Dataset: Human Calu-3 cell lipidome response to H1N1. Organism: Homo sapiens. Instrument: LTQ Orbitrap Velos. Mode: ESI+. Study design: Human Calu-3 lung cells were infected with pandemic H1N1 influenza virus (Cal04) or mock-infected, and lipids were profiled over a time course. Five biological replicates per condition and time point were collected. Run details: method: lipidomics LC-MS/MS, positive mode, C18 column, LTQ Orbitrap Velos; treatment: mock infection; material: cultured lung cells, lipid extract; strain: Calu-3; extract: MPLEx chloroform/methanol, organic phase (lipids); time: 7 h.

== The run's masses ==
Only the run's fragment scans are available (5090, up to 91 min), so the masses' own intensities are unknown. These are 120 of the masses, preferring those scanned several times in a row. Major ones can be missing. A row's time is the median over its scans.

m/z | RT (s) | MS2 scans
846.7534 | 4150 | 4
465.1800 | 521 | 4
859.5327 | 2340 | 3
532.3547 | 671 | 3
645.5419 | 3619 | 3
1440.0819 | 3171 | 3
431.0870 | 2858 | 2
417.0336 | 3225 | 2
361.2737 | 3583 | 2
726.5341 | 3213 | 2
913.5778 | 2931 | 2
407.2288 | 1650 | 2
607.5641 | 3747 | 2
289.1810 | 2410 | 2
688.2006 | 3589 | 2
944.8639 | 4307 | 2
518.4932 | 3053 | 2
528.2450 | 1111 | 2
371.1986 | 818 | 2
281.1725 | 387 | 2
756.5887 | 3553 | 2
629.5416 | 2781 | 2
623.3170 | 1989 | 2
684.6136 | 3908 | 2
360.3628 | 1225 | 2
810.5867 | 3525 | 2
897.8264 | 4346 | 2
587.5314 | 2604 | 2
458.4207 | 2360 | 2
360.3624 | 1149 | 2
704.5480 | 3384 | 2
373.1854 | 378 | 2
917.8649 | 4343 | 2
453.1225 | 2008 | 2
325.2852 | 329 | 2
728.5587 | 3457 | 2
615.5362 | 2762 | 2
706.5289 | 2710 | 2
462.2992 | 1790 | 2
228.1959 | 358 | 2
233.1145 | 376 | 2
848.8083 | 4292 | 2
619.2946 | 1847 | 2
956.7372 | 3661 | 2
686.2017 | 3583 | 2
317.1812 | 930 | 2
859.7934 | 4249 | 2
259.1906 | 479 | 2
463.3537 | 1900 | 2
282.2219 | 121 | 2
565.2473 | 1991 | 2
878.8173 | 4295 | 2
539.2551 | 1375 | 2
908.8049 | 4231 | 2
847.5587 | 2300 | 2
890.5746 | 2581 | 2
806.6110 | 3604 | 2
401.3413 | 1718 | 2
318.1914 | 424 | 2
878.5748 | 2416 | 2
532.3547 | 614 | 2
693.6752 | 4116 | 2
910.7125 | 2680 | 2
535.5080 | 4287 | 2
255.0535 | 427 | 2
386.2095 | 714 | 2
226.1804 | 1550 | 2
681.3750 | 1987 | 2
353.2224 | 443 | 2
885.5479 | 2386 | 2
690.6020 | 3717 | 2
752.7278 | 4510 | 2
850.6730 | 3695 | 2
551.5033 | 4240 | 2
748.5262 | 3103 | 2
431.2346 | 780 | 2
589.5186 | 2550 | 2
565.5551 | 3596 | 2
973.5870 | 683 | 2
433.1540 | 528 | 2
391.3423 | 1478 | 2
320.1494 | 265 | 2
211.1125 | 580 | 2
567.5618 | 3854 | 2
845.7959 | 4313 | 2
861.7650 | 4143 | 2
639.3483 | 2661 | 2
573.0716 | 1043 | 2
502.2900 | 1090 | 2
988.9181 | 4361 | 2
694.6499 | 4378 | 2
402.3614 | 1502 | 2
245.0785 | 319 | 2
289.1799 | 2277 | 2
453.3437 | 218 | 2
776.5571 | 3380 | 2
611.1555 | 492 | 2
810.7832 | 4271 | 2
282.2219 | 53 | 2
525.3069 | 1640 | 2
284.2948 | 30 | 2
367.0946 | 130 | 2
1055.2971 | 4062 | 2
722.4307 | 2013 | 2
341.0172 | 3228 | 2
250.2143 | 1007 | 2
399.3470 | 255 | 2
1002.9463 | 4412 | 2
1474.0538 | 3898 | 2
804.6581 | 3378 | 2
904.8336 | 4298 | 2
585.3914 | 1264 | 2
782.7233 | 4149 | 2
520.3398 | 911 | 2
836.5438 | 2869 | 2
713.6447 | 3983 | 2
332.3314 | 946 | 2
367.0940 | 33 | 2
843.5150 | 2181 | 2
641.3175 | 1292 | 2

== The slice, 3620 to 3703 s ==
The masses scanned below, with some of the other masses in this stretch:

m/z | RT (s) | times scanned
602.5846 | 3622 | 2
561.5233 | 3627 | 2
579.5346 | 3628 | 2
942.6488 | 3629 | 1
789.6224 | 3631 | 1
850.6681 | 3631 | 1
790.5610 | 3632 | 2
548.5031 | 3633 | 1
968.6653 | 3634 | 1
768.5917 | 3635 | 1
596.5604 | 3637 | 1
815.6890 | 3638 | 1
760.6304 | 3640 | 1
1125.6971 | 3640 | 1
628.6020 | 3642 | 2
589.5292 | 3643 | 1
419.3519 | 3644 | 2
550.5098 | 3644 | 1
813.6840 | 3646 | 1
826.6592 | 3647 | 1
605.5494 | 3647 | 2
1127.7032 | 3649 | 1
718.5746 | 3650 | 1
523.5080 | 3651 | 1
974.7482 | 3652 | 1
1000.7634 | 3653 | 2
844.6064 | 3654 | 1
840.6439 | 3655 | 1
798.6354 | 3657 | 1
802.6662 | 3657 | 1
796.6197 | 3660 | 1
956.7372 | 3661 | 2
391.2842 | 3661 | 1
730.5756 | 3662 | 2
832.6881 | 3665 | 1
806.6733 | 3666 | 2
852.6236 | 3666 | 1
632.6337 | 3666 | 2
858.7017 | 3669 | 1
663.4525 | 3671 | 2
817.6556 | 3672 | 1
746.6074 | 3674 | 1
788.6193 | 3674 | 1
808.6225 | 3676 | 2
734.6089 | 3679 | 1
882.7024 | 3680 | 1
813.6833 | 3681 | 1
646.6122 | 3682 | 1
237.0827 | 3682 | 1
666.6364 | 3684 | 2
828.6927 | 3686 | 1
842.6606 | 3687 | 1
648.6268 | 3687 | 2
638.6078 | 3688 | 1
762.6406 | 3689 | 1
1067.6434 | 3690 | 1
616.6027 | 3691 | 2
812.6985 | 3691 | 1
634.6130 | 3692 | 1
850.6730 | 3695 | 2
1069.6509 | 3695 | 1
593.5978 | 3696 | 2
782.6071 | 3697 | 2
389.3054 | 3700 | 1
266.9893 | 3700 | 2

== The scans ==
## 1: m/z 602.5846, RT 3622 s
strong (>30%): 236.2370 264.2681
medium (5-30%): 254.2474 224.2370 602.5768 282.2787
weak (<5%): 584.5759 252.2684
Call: Lipid: Cer 40:2;O2 (C40H77NO3, [M+H-H2O]+).

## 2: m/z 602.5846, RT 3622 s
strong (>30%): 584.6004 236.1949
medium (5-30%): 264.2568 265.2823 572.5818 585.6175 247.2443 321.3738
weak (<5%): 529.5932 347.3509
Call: The ion is C40H76NO2+. This scan alone may not settle the call. Much of the strong signal is not assigned to this ion.

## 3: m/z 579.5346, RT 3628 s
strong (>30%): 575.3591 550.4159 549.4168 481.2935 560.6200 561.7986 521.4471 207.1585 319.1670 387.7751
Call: Ion formula probably C37H71O4+. This scan alone may not settle the call. Much of the strong signal is not assigned to this ion.

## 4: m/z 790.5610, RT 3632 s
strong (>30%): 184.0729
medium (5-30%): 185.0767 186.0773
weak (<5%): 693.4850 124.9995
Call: Ion C42H81NO10P+, likely [M+H]+ of C42H80NO10P; structure open. This scan alone may not settle the call. (p = 0.73)

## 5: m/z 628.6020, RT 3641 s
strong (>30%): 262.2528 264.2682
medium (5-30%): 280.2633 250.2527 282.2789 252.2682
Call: Lipid: Cer 42:3;O2 (C42H79NO3, [M+H-H2O]+). Only the total of carbons and double bonds is known.

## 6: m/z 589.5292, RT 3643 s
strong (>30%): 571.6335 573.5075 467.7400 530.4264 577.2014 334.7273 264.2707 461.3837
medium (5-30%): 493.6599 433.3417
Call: Ion formula probably C37H69N2O3+. Another ion of the same compound would help confirm this.

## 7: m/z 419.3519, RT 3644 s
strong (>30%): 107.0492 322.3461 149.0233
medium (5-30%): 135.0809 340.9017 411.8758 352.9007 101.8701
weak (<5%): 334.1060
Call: Tentatively octadecyl 3-(4-hydroxyphenyl)propanoate, CCCCCCCCCCCCCCCCCCOC(=O)CCc1ccc(O)cc1 or a related isomer (C27H46O3, [M+H]+).

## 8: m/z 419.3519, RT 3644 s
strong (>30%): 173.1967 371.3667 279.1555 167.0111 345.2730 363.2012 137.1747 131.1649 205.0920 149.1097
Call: Ion formula probably C27H47O3+.

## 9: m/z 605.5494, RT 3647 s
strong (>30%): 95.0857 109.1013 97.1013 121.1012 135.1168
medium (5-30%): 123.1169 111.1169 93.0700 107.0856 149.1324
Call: Ion C39H73O4+, likely [M+H-H2O]+ of C39H74O5; structure open. (p = 0.92) Class: Glycerolipids.

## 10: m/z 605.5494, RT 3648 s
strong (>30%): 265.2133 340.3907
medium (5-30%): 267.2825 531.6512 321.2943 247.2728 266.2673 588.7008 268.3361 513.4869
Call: The ion is C39H73O4+. This scan alone may not settle the call.

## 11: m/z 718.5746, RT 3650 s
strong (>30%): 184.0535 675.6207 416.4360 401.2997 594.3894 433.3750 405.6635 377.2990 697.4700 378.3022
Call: Ion formula probably C40H81NO7P+. This scan alone may not settle the call.

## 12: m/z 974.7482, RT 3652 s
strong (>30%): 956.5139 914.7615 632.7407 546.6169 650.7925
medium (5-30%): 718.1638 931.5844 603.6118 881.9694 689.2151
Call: The ion is C54H104NO13+. This scan alone may not settle the call.

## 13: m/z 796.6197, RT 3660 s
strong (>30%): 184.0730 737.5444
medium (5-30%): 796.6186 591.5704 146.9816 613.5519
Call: Mass differences fit C3H9N to 737.5444. Ion formula probably C44H88NNaO7P+. (p = 0.80) Class: Glycerophospholipids.

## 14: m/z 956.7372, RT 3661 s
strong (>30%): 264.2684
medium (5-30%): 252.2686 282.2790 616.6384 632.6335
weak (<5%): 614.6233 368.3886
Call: A weak lead: Hex2Cer 42:1;O2, C54H103NO13, [M+H-H2O]+. (p = 0.67)

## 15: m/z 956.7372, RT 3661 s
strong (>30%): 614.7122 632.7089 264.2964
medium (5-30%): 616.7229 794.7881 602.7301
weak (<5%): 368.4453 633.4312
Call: The ion is C54H102NO12+. This scan alone may not settle the call.

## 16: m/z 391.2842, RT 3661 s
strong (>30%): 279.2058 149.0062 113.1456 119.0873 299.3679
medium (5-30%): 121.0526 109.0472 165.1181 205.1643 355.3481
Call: Ion formula probably C24H39O4+. Much of the strong signal is not assigned to this ion.

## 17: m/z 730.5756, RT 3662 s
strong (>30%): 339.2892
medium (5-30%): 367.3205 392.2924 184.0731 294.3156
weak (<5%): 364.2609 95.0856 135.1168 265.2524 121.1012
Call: The ion is C41H81NO7P+. (p = 0.99) Class: Glycerophospholipids.

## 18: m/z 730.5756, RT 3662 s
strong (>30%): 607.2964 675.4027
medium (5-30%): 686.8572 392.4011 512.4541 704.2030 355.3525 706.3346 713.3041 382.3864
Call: Ion formula probably C41H81NO7P+.

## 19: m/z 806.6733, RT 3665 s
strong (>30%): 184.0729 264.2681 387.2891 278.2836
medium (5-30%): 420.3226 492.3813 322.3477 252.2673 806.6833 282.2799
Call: Unassigned.

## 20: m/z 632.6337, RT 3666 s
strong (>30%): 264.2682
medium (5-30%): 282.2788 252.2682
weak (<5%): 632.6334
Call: Lipid: Cer 18:1;O2/24:0 (C42H83NO3, [M+H-H2O]+).

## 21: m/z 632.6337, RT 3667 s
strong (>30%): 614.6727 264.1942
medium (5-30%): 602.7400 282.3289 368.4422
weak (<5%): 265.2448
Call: The ion is C42H82NO2+. This scan alone may not settle the call.

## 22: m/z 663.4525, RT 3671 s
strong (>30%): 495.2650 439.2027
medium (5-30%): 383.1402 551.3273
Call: Likely Tris(2,4-di-tert-butylphenyl)phosphate, CC(C)(C)c1ccc(OP(=O)(Oc2ccc(C(C)(C)C)cc2C(C)(C)C)Oc2ccc(C(C)(C)C)cc2C(C)(C)C)c(C(C)(C)C)c1 or a close isomer (C42H63O4P, [M+H]+). (p = 0.83). Class: Organic phosphoric acids and derivatives.
Possible structures for C42H63O4P [M+H]+ (probability):
- Tris(2,4-di-tert-butylphenyl)phosphate, CC(C)(C)c1ccc(OP(=O)(Oc2ccc(C(C)(C)C)cc2C(C)(C)C)Oc2ccc(C(C)(C)C)cc2C(C)(C)C)c(C(C)(C)C)c1 0.43
- tris(3,5-ditert-butylphenyl) phosphate, CC(C)(C)c1cc(OP(=O)(Oc2cc(C(C)(C)C)cc(C(C)(C)C)c2)Oc2cc(C(C)(C)C)cc(C(C)(C)C)c2)cc(C(C)(C)C)c1 0.03
- other 0.54

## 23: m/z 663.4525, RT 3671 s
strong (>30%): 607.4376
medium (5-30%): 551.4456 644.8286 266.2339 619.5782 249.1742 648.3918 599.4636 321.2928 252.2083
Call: The ion is C42H64O4P+. This scan alone may not settle the call.

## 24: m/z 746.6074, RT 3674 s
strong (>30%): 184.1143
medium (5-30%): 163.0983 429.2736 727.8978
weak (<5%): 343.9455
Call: Ion formula probably C42H85NO7P+. Another ion of the same compound would help confirm this. Much of the strong signal is not assigned to this ion.

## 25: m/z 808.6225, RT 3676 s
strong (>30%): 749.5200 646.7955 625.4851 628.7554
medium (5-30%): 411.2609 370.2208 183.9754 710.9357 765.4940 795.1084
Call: The ion is C47H87NO7P+. This scan alone may not settle the call.

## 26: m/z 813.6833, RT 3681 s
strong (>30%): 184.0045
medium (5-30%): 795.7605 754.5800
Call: Ion formula probably C47H94N2O6P+. Another ion of the same compound would help confirm this.

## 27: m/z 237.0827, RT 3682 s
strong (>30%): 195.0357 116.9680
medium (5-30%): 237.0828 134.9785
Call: Reads as inorganic or metal-containing ion. (p = 0.93)

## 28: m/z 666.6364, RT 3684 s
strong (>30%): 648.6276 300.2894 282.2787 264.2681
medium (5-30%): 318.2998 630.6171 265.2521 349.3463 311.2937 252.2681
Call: Mass differences fit H2O to 648.6276, 2 H2O to 630.6171. A weak lead: Cer 42:1;O3, C42H83NO4, [M+H]+. (p = 0.58)

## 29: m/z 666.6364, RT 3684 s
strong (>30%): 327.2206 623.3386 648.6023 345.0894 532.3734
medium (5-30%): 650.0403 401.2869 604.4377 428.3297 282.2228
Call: The ion is C42H84NO4+. This scan alone may not settle the call.

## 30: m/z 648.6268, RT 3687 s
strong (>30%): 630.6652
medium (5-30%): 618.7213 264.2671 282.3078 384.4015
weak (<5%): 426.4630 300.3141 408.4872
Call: Elutes with scan 28, and together they fit one molecule, C42H83NO4, as [M+H]+ there and [M+H-H2O]+ here. The ion is then C42H82NO3+.

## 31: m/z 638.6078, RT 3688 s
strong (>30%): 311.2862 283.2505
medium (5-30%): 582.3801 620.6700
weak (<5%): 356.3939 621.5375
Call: Ion formula probably C40H80NO4+.

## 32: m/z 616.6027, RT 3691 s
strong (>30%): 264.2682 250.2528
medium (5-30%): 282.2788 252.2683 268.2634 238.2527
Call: Cer 41:2;O2, C41H79NO3, [M+H-H2O]+; ceramide by its class-specific fragments.

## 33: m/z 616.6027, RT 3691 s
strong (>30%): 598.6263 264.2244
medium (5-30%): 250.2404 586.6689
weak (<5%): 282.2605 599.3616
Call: The ion is C41H78NO2+. This scan alone may not settle the call. Much of the strong signal is not assigned to this ion.

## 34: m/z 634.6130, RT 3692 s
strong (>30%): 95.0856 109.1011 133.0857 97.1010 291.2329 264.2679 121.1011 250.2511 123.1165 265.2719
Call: Ion formula probably C41H80NO3+. (p = 0.79)

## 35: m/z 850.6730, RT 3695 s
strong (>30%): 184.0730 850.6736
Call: Ion C50H93NO7P+, likely [M+H]+ of C50H92NO7P; structure open. This scan alone may not settle the call. (p = 0.73)

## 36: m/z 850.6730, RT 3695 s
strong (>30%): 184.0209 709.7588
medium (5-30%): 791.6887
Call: Ion formula probably C50H93NO7P+. This scan alone may not settle the call.

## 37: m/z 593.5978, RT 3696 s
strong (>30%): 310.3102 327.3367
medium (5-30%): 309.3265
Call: Tentatively CCCCCCCCCCCCCCCCCC(=O)NCCNC(=O)CCCCCCCCCCCCCCCCC or a related isomer (C38H76N2O2, [M+H]+). (p = 0.52). Class: Fatty Acyls.
Possible structures for C38H76N2O2 [M+H]+ (probability):
- CCCCCCCCCCCCCCCCCC(=O)NCCNC(=O)CCCCCCCCCCCCCCCCC 0.48
- other 0.52

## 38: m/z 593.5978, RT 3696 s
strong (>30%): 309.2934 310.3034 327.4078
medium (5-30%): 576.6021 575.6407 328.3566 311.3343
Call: Ion formula probably C38H77N2O2+. This scan alone may not settle the call. Much of the strong signal is not assigned to this ion.

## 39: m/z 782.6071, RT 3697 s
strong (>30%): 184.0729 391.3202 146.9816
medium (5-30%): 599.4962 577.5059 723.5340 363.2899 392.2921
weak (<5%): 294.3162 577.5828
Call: Ion formula probably C45H85NO7P+. (p = 0.77)

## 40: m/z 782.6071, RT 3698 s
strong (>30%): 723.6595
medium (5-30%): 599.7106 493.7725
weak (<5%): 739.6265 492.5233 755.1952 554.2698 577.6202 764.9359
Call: Ion formula probably C45H85NO7P+. This scan alone may not settle the call. Much of the strong signal is not assigned to this ion.

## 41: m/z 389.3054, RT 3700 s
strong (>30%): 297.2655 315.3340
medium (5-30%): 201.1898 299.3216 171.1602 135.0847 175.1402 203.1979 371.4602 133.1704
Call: The ion is C25H41O3+. This scan alone may not settle the call. Much of the strong signal is not assigned to this ion.

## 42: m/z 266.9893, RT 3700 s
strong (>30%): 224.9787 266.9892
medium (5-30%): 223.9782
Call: Reads as inorganic or metal-containing ion. (p = 0.80)

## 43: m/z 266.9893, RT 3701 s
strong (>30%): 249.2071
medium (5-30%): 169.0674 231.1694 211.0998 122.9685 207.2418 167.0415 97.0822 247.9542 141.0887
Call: Reads as inorganic or metal-containing ion. This scan alone may not settle the call. (p = 0.78)

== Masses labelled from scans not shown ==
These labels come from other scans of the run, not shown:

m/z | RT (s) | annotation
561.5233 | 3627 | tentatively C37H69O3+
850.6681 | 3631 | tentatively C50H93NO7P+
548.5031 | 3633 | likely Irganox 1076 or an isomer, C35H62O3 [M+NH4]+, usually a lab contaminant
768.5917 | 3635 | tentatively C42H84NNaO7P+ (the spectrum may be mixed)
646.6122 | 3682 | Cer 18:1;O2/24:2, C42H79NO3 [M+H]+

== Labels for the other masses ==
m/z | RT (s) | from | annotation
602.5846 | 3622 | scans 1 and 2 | Cer 40:2;O2, C40H77NO3 [M+H-H2O]+
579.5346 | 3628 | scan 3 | tentatively C37H71O4+ (the spectrum may be mixed)
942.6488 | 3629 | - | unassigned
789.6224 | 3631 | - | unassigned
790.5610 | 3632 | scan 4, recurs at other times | probably C42H80NO10P [M+H]+ (perhaps background, or a peak's tail)
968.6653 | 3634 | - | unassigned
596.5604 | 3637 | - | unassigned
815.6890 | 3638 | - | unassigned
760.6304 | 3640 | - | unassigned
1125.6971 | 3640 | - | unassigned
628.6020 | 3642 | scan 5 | Cer 42:3;O2, C42H79NO3 [M+H-H2O]+
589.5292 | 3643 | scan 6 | tentatively C37H69N2O3+
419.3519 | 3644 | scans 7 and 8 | tentatively octadecyl 3-(4-hydroxyphenyl)propanoate or an isomer, C27H46O3 [M+H]+, usually a lab contaminant
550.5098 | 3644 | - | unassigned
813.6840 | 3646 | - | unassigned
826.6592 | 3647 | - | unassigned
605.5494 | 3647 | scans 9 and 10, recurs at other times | probably C39H74O5 [M+H-H2O]+ (perhaps background, or a peak's tail)
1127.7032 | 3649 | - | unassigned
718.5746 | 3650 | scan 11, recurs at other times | tentatively C40H81NO7P+ (perhaps background, or a peak's tail)
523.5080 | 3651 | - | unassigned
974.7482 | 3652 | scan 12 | probably C54H104NO13+
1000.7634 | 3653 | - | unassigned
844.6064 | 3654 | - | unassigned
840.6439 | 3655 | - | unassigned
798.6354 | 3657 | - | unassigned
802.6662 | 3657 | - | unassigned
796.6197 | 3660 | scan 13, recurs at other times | tentatively C44H88NNaO7P+ (perhaps background, or a peak's tail)
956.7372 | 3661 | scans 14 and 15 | tentatively Hex2Cer 42:1;O2, C54H103NO13 [M+H-H2O]+
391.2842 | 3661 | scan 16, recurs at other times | tentatively C24H39O4+ (the spectrum may be mixed) (perhaps background, or a peak's tail)
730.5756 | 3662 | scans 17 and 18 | C41H81NO7P+
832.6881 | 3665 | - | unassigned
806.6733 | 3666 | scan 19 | unassigned
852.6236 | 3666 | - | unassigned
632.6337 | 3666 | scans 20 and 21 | Cer 18:1;O2/24:0, C42H83NO3 [M+H-H2O]+
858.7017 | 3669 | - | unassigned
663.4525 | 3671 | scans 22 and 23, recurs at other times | likely Tris(2,4-di-tert-butylphenyl)phosphate or an isomer, C42H63O4P [M+H]+, usually a lab contaminant (perhaps background, or a peak's tail)
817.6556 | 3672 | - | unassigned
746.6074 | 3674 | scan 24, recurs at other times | tentatively C42H85NO7P+ (the spectrum may be mixed) (perhaps background, or a peak's tail)
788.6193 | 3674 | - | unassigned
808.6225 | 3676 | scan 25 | probably C47H87NO7P+
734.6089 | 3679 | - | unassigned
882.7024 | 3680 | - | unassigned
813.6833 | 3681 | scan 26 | tentatively C47H94N2O6P+
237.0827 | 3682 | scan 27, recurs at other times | probably an inorganic or metal-containing ion (perhaps background, or a peak's tail)
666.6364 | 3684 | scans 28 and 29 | tentatively Cer 42:1;O3, C42H83NO4 [M+H]+
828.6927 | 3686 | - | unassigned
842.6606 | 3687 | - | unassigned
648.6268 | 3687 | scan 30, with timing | probably [M+H-H2O]+ of the molecule that gives 666.6364 (tentatively Cer 42:1;O3)
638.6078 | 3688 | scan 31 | tentatively C40H80NO4+
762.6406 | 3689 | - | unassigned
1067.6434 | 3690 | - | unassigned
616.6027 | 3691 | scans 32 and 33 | Cer 41:2;O2, C41H79NO3 [M+H-H2O]+
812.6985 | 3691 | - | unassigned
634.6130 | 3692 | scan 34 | tentatively C41H80NO3+
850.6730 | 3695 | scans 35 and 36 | probably C50H92NO7P [M+H]+
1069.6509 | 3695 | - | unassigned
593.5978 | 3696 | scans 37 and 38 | tentatively CCCCCCCCCCCCCCCCCC(=O)NCCNC(=O)CCCCCCCCCCCCCCCCC or an isomer, C38H76N2O2 [M+H]+, usually a lab contaminant
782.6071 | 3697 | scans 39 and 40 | tentatively C45H85NO7P+
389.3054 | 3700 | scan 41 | probably C25H41O3+ (the spectrum may be mixed)
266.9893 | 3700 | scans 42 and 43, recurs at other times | probably an inorganic or metal-containing ion (perhaps background, or a peak's tail)

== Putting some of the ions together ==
- At 3684 s, 2 masses probably come from one molecule, tentatively Cer 42:1;O3 (C42H83NO4): 666.6364 [M+H]+ and 648.6268 [M+H-H2O]+.